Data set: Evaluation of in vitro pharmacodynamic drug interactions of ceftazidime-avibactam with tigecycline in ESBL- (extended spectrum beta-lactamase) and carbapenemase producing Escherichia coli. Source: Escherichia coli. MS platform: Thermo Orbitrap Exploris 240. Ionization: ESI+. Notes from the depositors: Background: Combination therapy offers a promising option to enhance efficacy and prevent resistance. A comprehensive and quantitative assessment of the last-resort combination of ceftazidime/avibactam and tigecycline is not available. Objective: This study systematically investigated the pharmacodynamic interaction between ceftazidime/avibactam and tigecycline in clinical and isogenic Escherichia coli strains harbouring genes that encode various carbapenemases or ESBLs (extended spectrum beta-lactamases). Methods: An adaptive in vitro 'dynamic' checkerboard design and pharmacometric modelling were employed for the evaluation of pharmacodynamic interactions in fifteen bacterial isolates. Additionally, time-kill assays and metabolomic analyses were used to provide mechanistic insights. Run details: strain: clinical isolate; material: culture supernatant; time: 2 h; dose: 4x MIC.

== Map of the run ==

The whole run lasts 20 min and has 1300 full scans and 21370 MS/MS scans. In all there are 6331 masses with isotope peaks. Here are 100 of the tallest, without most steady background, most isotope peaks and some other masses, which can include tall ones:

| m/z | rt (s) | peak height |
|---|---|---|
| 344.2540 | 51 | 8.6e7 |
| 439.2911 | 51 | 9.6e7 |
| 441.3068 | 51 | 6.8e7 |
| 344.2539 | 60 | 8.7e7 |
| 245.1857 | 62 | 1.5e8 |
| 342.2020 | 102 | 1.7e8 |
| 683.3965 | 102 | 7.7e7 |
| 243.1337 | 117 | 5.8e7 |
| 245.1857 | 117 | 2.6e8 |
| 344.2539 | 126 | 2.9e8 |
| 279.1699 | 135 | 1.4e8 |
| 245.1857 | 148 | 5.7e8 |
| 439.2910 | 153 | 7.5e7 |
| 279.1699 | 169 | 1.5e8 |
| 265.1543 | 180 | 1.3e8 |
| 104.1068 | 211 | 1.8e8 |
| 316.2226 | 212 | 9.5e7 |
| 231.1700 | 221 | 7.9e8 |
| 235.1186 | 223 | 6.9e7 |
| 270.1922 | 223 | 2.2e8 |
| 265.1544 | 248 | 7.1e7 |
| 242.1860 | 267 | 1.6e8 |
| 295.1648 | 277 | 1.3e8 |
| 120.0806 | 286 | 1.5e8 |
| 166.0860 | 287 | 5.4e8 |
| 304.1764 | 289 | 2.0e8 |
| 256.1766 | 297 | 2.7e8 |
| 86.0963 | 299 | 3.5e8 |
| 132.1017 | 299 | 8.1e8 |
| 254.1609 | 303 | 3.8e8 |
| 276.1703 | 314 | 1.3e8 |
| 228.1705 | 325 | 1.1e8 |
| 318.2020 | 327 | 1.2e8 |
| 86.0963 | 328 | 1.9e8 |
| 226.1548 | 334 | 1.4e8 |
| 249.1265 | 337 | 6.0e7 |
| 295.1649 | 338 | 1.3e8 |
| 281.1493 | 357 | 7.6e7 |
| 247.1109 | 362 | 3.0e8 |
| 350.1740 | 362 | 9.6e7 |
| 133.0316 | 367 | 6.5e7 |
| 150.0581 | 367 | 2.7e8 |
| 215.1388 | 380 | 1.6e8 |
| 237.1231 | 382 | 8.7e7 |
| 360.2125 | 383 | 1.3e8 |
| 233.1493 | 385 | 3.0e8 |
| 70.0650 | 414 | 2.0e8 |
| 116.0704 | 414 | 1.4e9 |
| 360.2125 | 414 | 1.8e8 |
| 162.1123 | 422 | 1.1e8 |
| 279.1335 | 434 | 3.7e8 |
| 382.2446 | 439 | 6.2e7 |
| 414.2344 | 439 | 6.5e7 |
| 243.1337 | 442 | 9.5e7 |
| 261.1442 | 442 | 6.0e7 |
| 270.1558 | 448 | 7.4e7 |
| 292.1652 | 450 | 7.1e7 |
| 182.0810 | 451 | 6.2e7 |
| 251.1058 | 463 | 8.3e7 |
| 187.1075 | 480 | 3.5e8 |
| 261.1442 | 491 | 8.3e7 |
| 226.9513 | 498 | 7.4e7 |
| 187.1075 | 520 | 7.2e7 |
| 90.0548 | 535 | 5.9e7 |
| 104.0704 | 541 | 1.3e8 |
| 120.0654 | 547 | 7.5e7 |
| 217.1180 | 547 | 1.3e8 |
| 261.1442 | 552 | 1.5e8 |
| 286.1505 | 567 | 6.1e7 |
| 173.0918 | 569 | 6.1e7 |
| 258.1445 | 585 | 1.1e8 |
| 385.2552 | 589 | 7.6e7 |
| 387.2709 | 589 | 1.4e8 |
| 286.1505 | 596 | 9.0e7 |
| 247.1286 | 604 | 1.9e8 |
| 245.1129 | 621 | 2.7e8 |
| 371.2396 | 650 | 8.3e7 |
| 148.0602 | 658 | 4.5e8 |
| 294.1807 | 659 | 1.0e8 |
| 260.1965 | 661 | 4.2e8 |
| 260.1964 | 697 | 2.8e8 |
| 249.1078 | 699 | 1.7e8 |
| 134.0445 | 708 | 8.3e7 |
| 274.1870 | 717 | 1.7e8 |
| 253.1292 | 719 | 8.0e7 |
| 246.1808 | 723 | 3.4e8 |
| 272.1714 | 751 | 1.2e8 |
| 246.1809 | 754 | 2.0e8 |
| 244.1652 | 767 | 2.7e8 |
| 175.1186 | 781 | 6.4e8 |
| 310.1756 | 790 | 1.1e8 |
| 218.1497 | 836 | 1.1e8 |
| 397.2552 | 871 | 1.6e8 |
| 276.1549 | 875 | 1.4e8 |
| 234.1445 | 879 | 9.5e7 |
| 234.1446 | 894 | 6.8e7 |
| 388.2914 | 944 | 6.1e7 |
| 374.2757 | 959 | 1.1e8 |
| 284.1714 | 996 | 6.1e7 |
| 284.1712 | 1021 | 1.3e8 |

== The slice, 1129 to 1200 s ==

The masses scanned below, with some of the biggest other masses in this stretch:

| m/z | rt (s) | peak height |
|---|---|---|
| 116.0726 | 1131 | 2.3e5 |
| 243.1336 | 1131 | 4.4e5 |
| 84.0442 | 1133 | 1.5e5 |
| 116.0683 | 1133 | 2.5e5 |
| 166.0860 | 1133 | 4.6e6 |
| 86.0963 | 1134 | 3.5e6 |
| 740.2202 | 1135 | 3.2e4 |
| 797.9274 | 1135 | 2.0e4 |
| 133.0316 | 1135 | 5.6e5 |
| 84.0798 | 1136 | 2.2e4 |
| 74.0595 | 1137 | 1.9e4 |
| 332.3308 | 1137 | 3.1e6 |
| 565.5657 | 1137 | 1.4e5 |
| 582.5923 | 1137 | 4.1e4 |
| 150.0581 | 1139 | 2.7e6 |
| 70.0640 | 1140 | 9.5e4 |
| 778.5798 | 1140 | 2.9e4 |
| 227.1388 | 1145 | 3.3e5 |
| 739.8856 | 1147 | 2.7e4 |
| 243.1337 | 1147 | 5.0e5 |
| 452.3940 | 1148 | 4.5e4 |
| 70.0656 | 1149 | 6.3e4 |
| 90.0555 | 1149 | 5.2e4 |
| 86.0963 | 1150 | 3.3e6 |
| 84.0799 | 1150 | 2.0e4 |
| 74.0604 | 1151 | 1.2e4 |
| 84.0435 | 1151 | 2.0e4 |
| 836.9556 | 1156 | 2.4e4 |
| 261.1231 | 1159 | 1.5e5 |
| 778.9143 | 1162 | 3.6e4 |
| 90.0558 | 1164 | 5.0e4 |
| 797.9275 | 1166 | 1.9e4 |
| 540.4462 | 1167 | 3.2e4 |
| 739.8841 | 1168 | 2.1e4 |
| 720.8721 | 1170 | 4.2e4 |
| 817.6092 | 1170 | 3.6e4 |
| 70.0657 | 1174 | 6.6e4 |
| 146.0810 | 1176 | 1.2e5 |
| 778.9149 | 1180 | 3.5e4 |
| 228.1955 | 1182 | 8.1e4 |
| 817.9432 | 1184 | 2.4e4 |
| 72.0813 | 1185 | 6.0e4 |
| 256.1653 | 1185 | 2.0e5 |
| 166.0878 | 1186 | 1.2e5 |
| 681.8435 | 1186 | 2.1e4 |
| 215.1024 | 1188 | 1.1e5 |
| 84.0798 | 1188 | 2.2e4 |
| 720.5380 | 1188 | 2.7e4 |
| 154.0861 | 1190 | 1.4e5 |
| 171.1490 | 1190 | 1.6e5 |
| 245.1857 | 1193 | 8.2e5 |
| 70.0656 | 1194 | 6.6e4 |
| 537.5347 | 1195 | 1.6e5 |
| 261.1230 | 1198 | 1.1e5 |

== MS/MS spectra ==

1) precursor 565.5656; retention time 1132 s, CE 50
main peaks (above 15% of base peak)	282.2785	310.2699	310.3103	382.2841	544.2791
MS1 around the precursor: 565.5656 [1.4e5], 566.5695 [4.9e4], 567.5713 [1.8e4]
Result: Ion C36H73N2O2+, likely [M+H]+ of C36H72N2O2; structure open.
Fragment ions: m/z 282.2785 C18H36NO+; m/z 310.3103 C20H40NO+
Structure candidates for C36H72N2O2 [M+H]+, most likely first: N-[2-(hexadecanoylamino)ethyl]octadecanamide, CCCCCCCCCCCCCCCCCC(=O)NCCNC(=O)CCCCCCCCCCCCCCC (0.10); CCCCCCCCCCCCCCCCCC(=O)N(CCN)C(=O)CCCCCCCCCCCCCCC (in silico) (0.03); none of these (0.87)

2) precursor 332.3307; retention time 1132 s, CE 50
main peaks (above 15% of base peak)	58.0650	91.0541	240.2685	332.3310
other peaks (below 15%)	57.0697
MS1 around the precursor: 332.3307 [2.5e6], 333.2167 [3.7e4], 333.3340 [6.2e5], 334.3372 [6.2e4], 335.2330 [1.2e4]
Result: [M]+ of C23H42N: Benzyl-dimethyl-tetradecylammonium, CCCCCCCCCCCCCC[N+](C)(C)Cc1ccccc1, or an isomer much like it.
Fragment ions: m/z 58.0650 C3H8N+; m/z 91.0541 C7H7+; m/z 240.2685 C16H34N+ (C7H8 lost); m/z 332.3310 C23H42N+ precursor

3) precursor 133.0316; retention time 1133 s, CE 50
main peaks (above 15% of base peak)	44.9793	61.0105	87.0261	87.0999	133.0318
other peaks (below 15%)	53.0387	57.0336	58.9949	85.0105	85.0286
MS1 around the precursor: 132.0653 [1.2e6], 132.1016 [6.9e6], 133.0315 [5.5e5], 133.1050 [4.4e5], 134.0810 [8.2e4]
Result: The ion is C5H9O2S+.
Fragment ions: m/z 44.9793 CHS+ (C4H8O2 lost); m/z 53.0387 C4H5+ (CH4O2S lost); m/z 57.0336 C3H5O+ (C2H4OS lost); m/z 58.9949 C2H3S+ (C3H6O2 lost); m/z 61.0105 C2H5S+ (C3H4O2 lost); m/z 85.0105 C4H5S+ (CH4O2 lost); m/z 85.0286 C4H5O2+ (CH4S lost); m/z 87.0261 C4H7S+ (CH2O2 lost); m/z 133.0318 C5H9O2S+ precursor

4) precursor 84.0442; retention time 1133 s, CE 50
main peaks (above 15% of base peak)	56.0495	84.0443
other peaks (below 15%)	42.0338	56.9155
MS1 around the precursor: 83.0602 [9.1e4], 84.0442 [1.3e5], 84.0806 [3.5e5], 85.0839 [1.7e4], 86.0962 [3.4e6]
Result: The ion is C4H6NO+. Possibly formed in the source.
Fragment ions: m/z 42.0338 C2H4N+ (C2H2O lost); m/z 56.0495 C3H6N+ (CO lost); m/z 84.0443 C4H6NO+ precursor

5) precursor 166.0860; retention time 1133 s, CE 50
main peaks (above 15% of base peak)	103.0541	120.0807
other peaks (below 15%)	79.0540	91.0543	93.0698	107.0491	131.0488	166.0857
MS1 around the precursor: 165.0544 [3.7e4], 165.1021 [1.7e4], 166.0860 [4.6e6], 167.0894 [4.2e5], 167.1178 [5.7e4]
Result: Phenylalanine, C9H11NO2, [M+H]+, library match (level 2). SMILES NC(Cc1ccccc1)C(=O)O.
Fragment ions: m/z 79.0540 C6H7+ (C3H5NO2 lost); m/z 91.0543 C7H7+ (C2H5NO2 lost); m/z 93.0698 C7H9+ (C2H3NO2 lost); m/z 103.0541 C8H7+ (CH5NO2 lost); m/z 107.0491 C7H7O+ (C2H5NO lost); m/z 120.0807 C8H10N+ (CH2O2 lost); m/z 131.0488 C9H7O+ (H2O + NH3 lost); m/z 166.0857 C9H12NO2+ precursor

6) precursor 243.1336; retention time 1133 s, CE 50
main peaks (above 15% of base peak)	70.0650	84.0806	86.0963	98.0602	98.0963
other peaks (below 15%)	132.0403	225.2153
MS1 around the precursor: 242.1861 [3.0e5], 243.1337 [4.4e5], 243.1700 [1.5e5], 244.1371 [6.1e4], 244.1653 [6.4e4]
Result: The ion is C11H19N2O4+.
Fragment ions: m/z 70.0650 C4H8N+; m/z 84.0806 C5H10N+; m/z 86.0963 C5H12N+; m/z 98.0602 C5H8NO+; m/z 98.0963 C6H12N+

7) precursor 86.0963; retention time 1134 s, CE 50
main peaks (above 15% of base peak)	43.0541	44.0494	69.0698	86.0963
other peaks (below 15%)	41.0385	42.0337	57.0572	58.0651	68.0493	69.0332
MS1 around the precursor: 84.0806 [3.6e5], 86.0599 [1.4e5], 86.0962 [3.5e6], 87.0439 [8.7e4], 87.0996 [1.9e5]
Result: The ion is C5H12N+. Possibly formed in the source.
Fragment ions: m/z 41.0385 C3H5+ (C2H7N lost); m/z 42.0337 C2H4N+ (C3H8 lost); m/z 43.0541 C3H7+ (C2H5N lost); m/z 44.0494 C2H6N+ (C3H6 lost); m/z 58.0651 C3H8N+ (C2H4 lost); m/z 69.0698 C5H9+ (NH3 lost); m/z 86.0963 C5H12N+ precursor

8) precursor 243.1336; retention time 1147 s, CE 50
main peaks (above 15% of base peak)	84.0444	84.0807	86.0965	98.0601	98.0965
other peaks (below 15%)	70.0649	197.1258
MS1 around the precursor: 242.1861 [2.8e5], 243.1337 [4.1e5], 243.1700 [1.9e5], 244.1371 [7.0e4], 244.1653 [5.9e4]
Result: The ion is C11H19N2O4+.
Fragment ions: m/z 70.0649 C4H8N+; m/z 84.0444 C4H6NO+; m/z 84.0807 C5H10N+; m/z 86.0965 C5H12N+; m/z 98.0601 C5H8NO+; m/z 98.0965 C6H12N+

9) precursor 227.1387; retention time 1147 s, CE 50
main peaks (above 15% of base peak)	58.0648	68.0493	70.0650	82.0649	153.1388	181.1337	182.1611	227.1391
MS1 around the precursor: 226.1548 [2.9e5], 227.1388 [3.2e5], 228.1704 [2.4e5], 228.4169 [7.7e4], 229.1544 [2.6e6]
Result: Ion C11H19N2O3+, likely [M+H]+ of C11H18N2O3; structure open.
Fragment ions: m/z 58.0648 C3H8N+; m/z 68.0493 C4H6N+; m/z 70.0650 C4H8N+; m/z 82.0649 C5H8N+; m/z 153.1388 C9H17N2+ (C2H2O3 lost); m/z 181.1337 C10H17N2O+ (CH2O2 lost); m/z 227.1391 C11H19N2O3+ precursor

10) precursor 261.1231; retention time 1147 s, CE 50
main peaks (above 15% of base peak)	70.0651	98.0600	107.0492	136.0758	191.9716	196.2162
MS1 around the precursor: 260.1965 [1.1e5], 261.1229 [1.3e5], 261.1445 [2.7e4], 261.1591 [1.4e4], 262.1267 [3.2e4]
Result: [M+H]+ of C14H16N2O3: cyclo(tyrosyl-prolyl), O=C1NC(Cc2ccc(O)cc2)C(=O)N2CCCC12, or an isomer much like it.
Fragment ions: m/z 70.0651 C4H8N+; m/z 98.0600 C5H8NO+; m/z 107.0492 C7H7O+; m/z 136.0758 C8H10NO+
Structure candidates for C14H16N2O3 [M+H]+, most likely first: cyclo(tyrosyl-prolyl), O=C1NC(Cc2ccc(O)cc2)C(=O)N2CCCC12 (0.42); none of these (0.58)

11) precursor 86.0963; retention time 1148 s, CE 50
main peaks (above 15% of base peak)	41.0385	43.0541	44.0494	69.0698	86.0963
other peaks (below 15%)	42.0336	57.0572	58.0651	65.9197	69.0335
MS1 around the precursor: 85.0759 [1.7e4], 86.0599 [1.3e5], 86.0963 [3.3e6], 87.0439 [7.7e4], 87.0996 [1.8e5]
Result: The ion is C5H12N+. Possibly formed in the source.
Fragment ions: m/z 41.0385 C3H5+ (C2H7N lost); m/z 42.0336 C2H4N+ (C3H8 lost); m/z 43.0541 C3H7+ (C2H5N lost); m/z 44.0494 C2H6N+ (C3H6 lost); m/z 69.0698 C5H9+ (NH3 lost); m/z 86.0963 C5H12N+ precursor

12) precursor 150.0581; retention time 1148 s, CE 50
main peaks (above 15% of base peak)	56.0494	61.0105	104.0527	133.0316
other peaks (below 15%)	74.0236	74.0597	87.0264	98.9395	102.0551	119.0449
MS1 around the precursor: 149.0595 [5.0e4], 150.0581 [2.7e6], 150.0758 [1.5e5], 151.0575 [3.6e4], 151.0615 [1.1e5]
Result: [M+H]+, C5H11NO2S, CSCCC(N)C(=O)O, Methionine [level 2].
Fragment ions: m/z 56.0494 C3H6N+ (C2H6O2S lost); m/z 61.0105 C2H5S+ (C3H7NO2 lost); m/z 74.0236 C2H4NO2+ (C3H8S lost); m/z 74.0597 C3H8NO+ (C2H4OS lost); m/z 87.0264 C4H7S+ (CH5NO2 lost); m/z 102.0551 C4H8NO2+ (CH4S lost); m/z 104.0527 C4H10NS+ (CH2O2 lost); m/z 133.0316 C5H9O2S+ (NH3 lost)

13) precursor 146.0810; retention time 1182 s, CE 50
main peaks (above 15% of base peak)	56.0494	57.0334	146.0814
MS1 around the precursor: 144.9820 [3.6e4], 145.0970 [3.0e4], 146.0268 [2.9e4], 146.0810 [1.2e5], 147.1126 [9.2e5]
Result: The ion is C6H12NO3+.
Fragment ions: m/z 56.0494 C3H6N+ (C3H6O3 lost); m/z 57.0334 C3H5O+ (C3H7NO2 lost); m/z 146.0814 C6H12NO3+ precursor

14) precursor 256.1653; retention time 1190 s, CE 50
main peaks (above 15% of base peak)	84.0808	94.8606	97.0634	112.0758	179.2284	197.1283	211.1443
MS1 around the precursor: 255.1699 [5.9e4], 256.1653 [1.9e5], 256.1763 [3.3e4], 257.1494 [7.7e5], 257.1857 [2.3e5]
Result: Best ion formula, uncertain: C12H22N3O3+.
Fragment ions: m/z 84.0808 C5H10N+; m/z 112.0758 C6H10NO+; m/z 197.1283 C10H17N2O2+ (C2H5NO lost); m/z 211.1443 C11H19N2O2+ (CH3NO lost)

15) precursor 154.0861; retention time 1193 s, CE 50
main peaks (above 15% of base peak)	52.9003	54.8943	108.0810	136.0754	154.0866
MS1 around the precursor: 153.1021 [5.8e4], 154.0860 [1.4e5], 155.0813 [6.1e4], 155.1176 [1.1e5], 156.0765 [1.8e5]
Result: Ion C8H12NO2+, likely [M+H]+ of C8H11NO2; structure open.
Fragment ions: m/z 108.0810 C7H10N+ (CH2O2 lost); m/z 136.0754 C8H10NO+ (H2O lost); m/z 154.0866 C8H12NO2+ precursor
Structure candidates for C8H11NO2 [M+H]+, most likely first: 4-Deoxypyridoxine, Cc1ncc(CO)c(C)c1O (0.41); C=C1C(=O)N2CCCC2C1O (0.07); C=CC1(O)CC(NC)=CC1=O (in silico) (0.03); none of these (0.49)

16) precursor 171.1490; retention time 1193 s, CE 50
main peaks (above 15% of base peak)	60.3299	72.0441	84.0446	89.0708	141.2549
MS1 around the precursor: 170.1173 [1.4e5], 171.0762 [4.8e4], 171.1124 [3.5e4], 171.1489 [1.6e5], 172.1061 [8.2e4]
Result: Ion C9H19N2O+, likely [M+H]+ of C9H18N2O; structure open.
Fragment ions: m/z 72.0441 C3H6NO+ (C6H13N lost); m/z 84.0446 C4H6NO+ (C5H13N lost); m/z 89.0708 C3H9N2O+ (C6H10 lost)

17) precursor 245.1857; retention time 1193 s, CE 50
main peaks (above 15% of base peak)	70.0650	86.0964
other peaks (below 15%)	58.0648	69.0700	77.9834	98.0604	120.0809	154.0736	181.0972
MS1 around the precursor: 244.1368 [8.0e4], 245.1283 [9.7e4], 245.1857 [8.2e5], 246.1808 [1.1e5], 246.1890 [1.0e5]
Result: Tentatively H-Leu-Ile-OH, CCC(C)C(NC(=O)C(N)CC(C)C)C(=O)O or a related isomer (C12H24N2O3, [M+H]+).
Fragment ions: m/z 58.0648 C3H8N+; m/z 69.0700 C5H9+; m/z 70.0650 C4H8N+; m/z 86.0964 C5H12N+; m/z 98.0604 C5H8NO+; m/z 120.0809 C8H10N+

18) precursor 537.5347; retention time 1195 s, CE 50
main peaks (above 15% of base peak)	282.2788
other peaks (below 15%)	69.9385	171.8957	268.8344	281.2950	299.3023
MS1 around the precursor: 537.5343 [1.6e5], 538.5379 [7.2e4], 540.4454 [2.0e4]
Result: Ion C34H69N2O2+, likely [M+H]+ of C34H68N2O2; structure open.
Fragment ions: m/z 281.2950 C18H37N2+; m/z 282.2788 C18H36NO+
Structure candidates for C34H68N2O2 [M+H]+, most likely first: N-[2-(hexadecanoylamino)ethyl]hexadecanamide, CCCCCCCCCCCCCCCC(=O)NCCNC(=O)CCCCCCCCCCCCCCC (0.55); 2-hexyl-N-[2-(2-hexyldecanoylamino)ethyl]decanamide, CCCCCCCCC(CCCCCC)C(=O)NCCNC(=O)C(CCCCCC)CCCCCCCC (0.04); none of these (0.41)

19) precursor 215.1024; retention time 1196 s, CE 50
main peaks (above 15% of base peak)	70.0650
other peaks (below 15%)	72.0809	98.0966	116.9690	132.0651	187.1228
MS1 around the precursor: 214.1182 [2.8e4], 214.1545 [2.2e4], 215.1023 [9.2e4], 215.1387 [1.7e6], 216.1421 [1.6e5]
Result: The ion is C9H15N2O4+.
Fragment ions: m/z 70.0650 C4H8N+

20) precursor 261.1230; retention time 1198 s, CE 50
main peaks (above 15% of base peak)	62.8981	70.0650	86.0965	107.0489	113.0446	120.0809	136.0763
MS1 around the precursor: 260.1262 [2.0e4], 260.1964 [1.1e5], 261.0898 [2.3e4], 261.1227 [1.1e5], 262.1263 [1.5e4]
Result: [M+H]+ of C14H16N2O3: cyclo(tyrosyl-prolyl), O=C1NC(Cc2ccc(O)cc2)C(=O)N2CCCC12, or an isomer much like it.
Fragment ions: m/z 70.0650 C4H8N+; m/z 86.0965 C5H12N+; m/z 107.0489 C7H7O+; m/z 120.0809 C8H10N+; m/z 136.0763 C8H10NO+
Structure candidates for C14H16N2O3 [M+H]+, most likely first: cyclo(tyrosyl-prolyl), O=C1NC(Cc2ccc(O)cc2)C(=O)N2CCCC12 (0.48); O=C1NC2CCCN(C2=O)C1Cc1ccc(O)cc1 (0.06); none of these (0.46)

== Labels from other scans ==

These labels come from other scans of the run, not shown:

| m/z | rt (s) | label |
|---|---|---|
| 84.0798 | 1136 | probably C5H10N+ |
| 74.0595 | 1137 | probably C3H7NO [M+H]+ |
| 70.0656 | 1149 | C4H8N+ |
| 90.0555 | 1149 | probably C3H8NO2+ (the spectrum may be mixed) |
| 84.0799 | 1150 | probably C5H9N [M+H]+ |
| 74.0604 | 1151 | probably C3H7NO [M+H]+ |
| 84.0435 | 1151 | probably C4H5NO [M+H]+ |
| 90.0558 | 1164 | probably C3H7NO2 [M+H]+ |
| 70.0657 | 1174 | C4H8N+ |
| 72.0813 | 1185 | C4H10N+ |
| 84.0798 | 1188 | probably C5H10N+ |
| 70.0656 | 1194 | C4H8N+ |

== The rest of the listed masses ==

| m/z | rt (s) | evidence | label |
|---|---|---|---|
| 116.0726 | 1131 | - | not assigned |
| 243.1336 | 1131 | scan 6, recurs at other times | C11H19N2O4+ (perhaps background, or a peak's tail) |
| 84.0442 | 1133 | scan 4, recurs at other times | C4H6NO+ (perhaps background, or a peak's tail) |
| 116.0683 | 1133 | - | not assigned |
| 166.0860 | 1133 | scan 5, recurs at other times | putatively Phenylalanine, C9H11NO2 [M+H]+ (perhaps background, or a peak's tail) |
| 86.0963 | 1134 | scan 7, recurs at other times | C5H12N+ (perhaps background, or a peak's tail) |
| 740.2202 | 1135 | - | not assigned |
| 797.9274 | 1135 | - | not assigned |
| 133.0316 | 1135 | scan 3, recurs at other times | C5H9O2S+ (perhaps background, or a peak's tail) |
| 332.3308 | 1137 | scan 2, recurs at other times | Benzyl-dimethyl-tetradecylammonium or an isomer, C23H42N [M]+, usually a lab contaminant (perhaps background, or a peak's tail) |
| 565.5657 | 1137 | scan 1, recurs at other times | probably C36H72N2O2 [M+H]+ (perhaps background, or a peak's tail) |
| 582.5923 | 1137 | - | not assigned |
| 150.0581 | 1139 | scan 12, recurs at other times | putatively Methionine, C5H11NO2S [M+H]+ (perhaps background, or a peak's tail) |
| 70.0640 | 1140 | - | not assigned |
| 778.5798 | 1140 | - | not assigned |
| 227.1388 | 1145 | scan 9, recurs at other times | probably C11H18N2O3 [M+H]+ (perhaps background, or a peak's tail) |
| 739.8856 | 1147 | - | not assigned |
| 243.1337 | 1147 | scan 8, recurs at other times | C11H19N2O4+ (perhaps background, or a peak's tail) |
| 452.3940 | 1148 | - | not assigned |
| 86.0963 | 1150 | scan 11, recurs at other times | C5H12N+ (perhaps background, or a peak's tail) |
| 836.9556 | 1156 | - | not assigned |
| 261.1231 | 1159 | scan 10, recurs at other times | cyclo(tyrosyl-prolyl) or an isomer, C14H16N2O3 [M+H]+ (perhaps background, or a peak's tail) |
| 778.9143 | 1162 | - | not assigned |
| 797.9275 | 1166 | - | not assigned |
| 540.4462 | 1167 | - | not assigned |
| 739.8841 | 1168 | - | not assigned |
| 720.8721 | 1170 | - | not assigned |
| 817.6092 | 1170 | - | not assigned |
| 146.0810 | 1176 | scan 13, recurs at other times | C6H12NO3+ (perhaps background, or a peak's tail) |
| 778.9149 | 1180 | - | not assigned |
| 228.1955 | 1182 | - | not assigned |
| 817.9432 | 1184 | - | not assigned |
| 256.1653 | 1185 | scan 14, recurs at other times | tentatively C12H22N3O3+ (perhaps background, or a peak's tail) |
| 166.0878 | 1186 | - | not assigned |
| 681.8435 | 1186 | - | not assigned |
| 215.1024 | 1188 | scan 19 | C9H15N2O4+ |
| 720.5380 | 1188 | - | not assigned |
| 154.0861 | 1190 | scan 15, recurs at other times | probably C8H11NO2 [M+H]+ (perhaps background, or a peak's tail) |
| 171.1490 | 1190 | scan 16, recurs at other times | probably C9H18N2O [M+H]+ (perhaps background, or a peak's tail) |
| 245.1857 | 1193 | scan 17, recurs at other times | tentatively H-Leu-Ile-OH or an isomer, C12H24N2O3 [M+H]+ (perhaps background, or a peak's tail) |
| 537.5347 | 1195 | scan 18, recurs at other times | probably C34H68N2O2 [M+H]+ (perhaps background, or a peak's tail) |
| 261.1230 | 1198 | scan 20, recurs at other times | cyclo(tyrosyl-prolyl) or an isomer, C14H16N2O3 [M+H]+ (perhaps background, or a peak's tail) |